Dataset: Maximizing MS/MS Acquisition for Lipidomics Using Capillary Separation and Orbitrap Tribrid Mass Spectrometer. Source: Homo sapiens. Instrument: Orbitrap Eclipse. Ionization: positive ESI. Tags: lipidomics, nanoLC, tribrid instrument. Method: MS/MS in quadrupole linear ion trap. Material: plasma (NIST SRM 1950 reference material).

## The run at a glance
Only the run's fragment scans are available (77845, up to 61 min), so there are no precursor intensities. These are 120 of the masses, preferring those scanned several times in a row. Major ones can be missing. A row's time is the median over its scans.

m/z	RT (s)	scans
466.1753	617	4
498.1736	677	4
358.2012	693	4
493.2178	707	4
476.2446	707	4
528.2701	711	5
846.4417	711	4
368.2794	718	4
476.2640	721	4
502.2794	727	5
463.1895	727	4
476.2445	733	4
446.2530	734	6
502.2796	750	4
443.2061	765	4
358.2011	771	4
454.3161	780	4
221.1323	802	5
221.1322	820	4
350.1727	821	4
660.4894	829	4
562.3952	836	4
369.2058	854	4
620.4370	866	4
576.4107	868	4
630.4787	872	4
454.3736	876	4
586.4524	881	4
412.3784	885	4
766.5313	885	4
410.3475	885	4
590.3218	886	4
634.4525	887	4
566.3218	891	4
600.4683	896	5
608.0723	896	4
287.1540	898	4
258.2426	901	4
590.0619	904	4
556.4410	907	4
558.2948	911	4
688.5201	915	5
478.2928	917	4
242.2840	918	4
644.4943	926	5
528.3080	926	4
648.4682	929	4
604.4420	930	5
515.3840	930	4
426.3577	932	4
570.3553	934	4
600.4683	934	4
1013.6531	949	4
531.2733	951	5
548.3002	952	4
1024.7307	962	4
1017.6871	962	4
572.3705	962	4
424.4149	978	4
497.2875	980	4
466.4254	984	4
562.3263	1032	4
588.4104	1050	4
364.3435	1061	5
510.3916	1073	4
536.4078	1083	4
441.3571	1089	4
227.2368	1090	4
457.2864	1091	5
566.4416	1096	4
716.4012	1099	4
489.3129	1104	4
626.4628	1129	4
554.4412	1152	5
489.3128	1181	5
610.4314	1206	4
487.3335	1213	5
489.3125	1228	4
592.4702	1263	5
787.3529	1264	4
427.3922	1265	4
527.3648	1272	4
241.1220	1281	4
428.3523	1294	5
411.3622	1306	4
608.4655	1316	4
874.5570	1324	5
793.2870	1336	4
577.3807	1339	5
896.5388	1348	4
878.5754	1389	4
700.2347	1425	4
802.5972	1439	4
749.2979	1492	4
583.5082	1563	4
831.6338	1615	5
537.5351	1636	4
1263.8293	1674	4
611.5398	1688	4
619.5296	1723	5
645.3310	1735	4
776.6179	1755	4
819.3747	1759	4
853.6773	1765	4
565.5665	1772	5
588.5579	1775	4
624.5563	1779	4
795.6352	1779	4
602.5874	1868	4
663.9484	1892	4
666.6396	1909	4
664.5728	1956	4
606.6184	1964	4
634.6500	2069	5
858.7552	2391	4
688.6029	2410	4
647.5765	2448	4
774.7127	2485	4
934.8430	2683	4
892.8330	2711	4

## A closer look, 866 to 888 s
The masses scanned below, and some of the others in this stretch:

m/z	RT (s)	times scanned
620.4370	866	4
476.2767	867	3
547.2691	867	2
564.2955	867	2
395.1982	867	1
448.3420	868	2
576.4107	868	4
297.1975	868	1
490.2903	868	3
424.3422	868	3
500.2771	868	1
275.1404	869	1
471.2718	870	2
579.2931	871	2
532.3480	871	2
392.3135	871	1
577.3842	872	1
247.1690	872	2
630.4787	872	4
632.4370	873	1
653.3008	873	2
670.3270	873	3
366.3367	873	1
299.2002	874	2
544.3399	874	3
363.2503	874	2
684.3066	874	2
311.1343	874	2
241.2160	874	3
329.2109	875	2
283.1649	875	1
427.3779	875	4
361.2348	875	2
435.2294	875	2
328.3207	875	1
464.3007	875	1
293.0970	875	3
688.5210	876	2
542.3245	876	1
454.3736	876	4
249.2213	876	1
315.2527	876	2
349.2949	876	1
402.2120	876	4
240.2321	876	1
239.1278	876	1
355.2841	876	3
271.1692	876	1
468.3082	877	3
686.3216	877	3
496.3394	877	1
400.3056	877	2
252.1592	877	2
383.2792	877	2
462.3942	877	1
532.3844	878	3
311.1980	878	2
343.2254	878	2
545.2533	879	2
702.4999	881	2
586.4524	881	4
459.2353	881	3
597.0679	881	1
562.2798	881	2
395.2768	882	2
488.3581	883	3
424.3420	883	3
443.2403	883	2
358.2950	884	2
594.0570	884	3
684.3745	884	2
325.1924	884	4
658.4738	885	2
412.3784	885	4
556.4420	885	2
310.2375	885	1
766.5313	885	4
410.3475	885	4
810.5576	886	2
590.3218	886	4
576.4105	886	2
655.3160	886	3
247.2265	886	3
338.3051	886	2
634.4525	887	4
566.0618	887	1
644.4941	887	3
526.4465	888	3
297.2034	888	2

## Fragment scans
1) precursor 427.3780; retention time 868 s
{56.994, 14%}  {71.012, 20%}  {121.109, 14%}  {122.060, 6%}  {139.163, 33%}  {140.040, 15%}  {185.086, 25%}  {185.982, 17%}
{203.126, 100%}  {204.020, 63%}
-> Best ion formula, uncertain: C26H51O4+.

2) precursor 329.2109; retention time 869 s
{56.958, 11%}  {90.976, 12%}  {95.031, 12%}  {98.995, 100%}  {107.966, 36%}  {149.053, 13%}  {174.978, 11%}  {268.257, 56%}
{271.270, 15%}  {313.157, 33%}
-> Best ion formula, uncertain: C21H29O3+. A better scan would help confirm this. Much of the strong signal is not assigned to this ion.

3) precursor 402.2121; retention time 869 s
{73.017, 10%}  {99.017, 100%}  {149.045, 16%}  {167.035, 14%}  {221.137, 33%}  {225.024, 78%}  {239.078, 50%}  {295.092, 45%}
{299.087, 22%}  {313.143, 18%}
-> Best ion formula, uncertain: C19H32NO8+. A better scan would help confirm this. Much of the strong signal is not assigned to this ion.

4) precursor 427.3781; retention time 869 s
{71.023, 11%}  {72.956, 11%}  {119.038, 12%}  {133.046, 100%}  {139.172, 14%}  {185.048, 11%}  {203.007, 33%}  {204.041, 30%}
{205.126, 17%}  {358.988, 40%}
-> Best ion formula, uncertain: C26H51O4+. Much of the strong signal is not assigned to this ion.

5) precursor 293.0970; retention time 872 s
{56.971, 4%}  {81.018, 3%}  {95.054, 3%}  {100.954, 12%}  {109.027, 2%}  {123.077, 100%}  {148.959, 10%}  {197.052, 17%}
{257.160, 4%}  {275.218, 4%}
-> The ion is C19H14FO2+. A better scan would help confirm this. Much of the strong signal is not assigned to this ion.

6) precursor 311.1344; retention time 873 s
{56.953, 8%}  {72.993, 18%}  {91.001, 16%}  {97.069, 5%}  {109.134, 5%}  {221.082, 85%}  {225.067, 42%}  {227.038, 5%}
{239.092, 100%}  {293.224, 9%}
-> Likely siloxane background ion. A better scan would help confirm this.

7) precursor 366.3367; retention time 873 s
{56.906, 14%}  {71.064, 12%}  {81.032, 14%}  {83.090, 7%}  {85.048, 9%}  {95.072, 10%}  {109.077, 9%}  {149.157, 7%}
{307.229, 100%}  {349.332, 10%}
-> Best ion formula, uncertain: C23H44NO2+. Much of the strong signal is not assigned to this ion.

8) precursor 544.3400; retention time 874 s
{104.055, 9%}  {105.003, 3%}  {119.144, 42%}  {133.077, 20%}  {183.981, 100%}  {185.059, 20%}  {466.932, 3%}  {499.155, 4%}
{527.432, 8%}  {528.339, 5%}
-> Best ion formula, uncertain: C28H51NO7P+. A better scan would help confirm this.

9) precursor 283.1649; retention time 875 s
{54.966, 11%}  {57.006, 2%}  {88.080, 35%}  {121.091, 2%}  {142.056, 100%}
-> Best ion formula, uncertain: C14H23N2O4+. A better scan would help confirm this. Much of the strong signal is not assigned to this ion.

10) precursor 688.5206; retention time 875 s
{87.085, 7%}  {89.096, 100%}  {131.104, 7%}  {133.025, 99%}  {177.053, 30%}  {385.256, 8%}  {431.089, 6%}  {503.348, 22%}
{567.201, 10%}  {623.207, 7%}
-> Best ion formula, uncertain: C34H74NO12+. A better scan would help confirm this.

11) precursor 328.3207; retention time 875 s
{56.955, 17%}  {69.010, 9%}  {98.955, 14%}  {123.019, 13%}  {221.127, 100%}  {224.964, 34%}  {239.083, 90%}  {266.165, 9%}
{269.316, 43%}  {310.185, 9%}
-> Best ion formula, uncertain: C20H42NO2+. Much of the strong signal is not assigned to this ion.

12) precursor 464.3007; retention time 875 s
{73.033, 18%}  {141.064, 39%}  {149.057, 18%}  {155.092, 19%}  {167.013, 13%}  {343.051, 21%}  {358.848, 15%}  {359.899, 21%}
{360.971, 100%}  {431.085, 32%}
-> No confident formula. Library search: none.

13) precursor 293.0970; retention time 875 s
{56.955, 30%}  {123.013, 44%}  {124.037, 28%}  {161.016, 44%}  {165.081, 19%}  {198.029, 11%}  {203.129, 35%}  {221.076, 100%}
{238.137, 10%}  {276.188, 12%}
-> The ion is C19H14FO2+. A better scan would help confirm this. Much of the strong signal is not assigned to this ion.

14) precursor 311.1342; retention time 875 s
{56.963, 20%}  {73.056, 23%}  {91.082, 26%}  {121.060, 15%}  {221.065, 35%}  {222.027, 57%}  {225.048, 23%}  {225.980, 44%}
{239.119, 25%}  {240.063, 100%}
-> Likely siloxane background ion. A better scan would help confirm this.

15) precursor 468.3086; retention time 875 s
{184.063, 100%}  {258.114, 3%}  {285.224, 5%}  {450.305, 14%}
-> The ion is C22H47NO7P+. A better scan would help confirm this.

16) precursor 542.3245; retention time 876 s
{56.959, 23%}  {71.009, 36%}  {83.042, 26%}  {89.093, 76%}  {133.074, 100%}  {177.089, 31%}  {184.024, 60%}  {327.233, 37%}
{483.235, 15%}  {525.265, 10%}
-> The ion is C28H49NO7P+. A better scan would help confirm this.

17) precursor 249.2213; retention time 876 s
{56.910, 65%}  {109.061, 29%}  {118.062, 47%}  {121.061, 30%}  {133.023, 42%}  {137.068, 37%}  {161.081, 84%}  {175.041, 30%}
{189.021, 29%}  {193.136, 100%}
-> No confident formula. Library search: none.

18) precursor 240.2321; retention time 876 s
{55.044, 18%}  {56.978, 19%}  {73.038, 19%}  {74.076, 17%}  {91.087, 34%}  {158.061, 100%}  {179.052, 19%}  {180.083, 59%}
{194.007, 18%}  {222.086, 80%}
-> Best ion formula, uncertain: C15H30NO+.

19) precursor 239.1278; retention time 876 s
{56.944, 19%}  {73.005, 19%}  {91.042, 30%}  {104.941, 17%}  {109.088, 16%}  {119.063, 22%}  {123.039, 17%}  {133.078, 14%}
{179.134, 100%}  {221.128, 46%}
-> No confident formula. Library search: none.

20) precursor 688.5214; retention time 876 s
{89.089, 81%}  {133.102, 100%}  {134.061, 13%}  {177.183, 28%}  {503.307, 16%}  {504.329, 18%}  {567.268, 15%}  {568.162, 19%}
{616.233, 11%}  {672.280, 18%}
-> Best ion formula, uncertain: C34H74NO12+. A better scan would help confirm this. Much of the strong signal is not assigned to this ion.

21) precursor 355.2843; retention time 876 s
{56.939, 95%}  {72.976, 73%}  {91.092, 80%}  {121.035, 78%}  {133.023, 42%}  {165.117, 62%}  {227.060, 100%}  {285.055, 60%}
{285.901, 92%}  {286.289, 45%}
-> Best ion formula, uncertain: C21H39O4+. Much of the strong signal is not assigned to this ion.

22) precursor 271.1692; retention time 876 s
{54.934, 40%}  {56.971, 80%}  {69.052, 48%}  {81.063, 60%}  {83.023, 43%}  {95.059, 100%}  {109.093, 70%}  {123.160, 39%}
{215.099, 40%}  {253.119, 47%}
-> No confident formula. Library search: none.

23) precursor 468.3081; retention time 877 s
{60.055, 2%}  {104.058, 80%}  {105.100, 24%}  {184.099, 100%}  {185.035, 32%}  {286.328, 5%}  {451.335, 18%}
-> The ion is C22H47NO7P+. A better scan would help confirm this. Much of the strong signal is not assigned to this ion.

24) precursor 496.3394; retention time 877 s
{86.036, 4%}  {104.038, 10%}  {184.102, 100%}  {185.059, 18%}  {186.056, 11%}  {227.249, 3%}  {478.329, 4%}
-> Best ion formula, uncertain: C24H51NO7P+.

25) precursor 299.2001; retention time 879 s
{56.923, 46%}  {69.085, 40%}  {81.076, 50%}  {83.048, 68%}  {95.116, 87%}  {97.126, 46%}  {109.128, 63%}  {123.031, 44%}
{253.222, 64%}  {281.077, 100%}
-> No confident formula. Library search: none.

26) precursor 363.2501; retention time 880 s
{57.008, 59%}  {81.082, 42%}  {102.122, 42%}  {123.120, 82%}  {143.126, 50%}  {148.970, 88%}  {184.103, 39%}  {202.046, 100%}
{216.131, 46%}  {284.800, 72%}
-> Best ion formula, uncertain: C20H36NaO4+. Another ion of the same compound would help confirm this. Much of the strong signal is not assigned to this ion.

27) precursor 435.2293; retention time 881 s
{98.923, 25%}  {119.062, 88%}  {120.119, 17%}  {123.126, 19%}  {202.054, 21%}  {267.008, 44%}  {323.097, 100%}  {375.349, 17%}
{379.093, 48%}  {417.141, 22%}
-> No confident formula. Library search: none.

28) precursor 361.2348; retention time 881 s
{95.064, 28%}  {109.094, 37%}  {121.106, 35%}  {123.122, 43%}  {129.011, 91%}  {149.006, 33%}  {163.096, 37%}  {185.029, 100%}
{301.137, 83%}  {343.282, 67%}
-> No confident formula. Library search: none.

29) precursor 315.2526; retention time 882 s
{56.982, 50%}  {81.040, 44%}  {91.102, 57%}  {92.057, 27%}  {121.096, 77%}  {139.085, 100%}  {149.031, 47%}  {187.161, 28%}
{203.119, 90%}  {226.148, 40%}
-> Best ion formula, uncertain: C18H35O4+. Much of the strong signal is not assigned to this ion.

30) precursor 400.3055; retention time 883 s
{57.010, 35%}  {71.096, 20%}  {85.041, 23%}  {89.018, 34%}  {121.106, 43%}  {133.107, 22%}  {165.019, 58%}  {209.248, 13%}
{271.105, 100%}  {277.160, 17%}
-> Best ion formula, uncertain: C22H42NO5+. Much of the strong signal is not assigned to this ion.

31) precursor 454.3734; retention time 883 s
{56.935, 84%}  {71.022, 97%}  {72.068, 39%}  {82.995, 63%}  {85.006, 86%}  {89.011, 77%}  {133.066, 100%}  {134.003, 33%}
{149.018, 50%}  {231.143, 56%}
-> The ion is C23H52NO7+. A better scan would help confirm this. Much of the strong signal is not assigned to this ion.

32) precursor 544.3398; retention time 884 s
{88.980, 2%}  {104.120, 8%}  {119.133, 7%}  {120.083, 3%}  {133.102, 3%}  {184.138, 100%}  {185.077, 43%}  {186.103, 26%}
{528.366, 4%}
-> The ion is C28H51NO7P+. A better scan would help confirm this.

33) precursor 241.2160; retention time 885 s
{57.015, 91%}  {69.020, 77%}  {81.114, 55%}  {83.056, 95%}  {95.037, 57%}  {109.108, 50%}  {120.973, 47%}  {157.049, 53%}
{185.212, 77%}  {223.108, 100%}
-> Best ion formula, uncertain: C15H29O2+. Much of the strong signal is not assigned to this ion.

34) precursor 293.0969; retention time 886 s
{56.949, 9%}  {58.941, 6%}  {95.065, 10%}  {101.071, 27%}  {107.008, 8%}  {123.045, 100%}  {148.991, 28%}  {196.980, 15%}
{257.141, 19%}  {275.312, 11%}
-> The ion is C19H14FO2+. A better scan would help confirm this.

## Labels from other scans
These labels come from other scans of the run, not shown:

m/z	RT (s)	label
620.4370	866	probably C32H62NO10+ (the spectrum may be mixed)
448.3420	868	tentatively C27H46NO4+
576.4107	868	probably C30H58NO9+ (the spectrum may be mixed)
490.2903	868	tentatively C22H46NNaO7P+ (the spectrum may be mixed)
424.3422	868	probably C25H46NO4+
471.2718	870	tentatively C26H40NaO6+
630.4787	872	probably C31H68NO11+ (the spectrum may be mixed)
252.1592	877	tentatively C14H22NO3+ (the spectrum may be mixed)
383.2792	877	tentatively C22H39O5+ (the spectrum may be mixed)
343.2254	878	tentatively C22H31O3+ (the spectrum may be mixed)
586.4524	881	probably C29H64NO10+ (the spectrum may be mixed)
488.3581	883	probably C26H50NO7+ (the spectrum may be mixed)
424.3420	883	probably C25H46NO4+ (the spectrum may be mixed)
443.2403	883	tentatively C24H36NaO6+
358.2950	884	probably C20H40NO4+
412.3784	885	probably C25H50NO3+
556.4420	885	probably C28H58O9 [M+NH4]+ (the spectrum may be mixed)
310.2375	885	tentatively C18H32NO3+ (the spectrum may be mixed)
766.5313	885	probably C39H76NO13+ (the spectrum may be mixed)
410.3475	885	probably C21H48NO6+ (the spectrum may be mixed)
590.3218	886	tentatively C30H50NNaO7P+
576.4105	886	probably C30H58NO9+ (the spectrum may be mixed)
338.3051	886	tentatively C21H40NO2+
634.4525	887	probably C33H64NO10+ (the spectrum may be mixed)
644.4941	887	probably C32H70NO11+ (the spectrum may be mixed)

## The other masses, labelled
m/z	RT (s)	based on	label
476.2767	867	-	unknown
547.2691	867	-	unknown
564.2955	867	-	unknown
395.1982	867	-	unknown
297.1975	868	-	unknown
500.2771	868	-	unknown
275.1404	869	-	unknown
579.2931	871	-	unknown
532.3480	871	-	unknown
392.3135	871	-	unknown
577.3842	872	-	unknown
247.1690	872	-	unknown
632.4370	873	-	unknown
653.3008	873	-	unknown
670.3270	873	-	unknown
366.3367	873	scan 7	tentatively C23H44NO2+ (the spectrum may be mixed)
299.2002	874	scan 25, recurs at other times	unknown (perhaps background, or a peak's tail)
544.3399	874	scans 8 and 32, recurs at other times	tentatively C28H51NO7P+ (perhaps background, or a peak's tail)
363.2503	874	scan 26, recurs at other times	tentatively C20H36NaO4+ (the spectrum may be mixed) (perhaps background, or a peak's tail)
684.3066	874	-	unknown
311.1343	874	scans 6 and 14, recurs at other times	probably a siloxane background ion (perhaps background, or a peak's tail)
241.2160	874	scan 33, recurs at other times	tentatively C15H29O2+ (the spectrum may be mixed) (perhaps background, or a peak's tail)
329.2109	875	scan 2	tentatively C21H29O3+ (the spectrum may be mixed)
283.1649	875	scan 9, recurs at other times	tentatively C14H23N2O4+ (the spectrum may be mixed) (perhaps background, or a peak's tail)
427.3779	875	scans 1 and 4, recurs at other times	tentatively C26H51O4+ (perhaps background, or a peak's tail)
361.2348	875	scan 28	unknown
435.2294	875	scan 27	unknown
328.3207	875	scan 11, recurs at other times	tentatively C20H42NO2+ (the spectrum may be mixed) (perhaps background, or a peak's tail)
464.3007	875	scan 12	unknown
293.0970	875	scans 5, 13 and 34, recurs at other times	probably C19H14FO2+ (the spectrum may be mixed) (perhaps background, or a peak's tail)
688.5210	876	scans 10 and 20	tentatively C34H74NO12+
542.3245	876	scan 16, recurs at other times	probably C28H49NO7P+ (perhaps background, or a peak's tail)
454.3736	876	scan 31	probably C23H52NO7+ (the spectrum may be mixed)
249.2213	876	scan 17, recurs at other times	unknown (perhaps background, or a peak's tail)
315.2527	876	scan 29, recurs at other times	tentatively C18H35O4+ (the spectrum may be mixed) (perhaps background, or a peak's tail)
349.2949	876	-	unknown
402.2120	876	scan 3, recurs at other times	tentatively C19H32NO8+ (the spectrum may be mixed) (perhaps background, or a peak's tail)
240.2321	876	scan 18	tentatively C15H30NO+
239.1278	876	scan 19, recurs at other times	unknown (perhaps background, or a peak's tail)
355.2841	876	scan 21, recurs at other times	tentatively C21H39O4+ (the spectrum may be mixed) (perhaps background, or a peak's tail)
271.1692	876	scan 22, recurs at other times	unknown (perhaps background, or a peak's tail)
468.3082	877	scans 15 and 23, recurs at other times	probably C22H47NO7P+ (perhaps background, or a peak's tail)
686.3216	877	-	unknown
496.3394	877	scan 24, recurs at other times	tentatively C24H51NO7P+ (perhaps background, or a peak's tail)
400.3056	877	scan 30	tentatively C22H42NO5+ (the spectrum may be mixed)
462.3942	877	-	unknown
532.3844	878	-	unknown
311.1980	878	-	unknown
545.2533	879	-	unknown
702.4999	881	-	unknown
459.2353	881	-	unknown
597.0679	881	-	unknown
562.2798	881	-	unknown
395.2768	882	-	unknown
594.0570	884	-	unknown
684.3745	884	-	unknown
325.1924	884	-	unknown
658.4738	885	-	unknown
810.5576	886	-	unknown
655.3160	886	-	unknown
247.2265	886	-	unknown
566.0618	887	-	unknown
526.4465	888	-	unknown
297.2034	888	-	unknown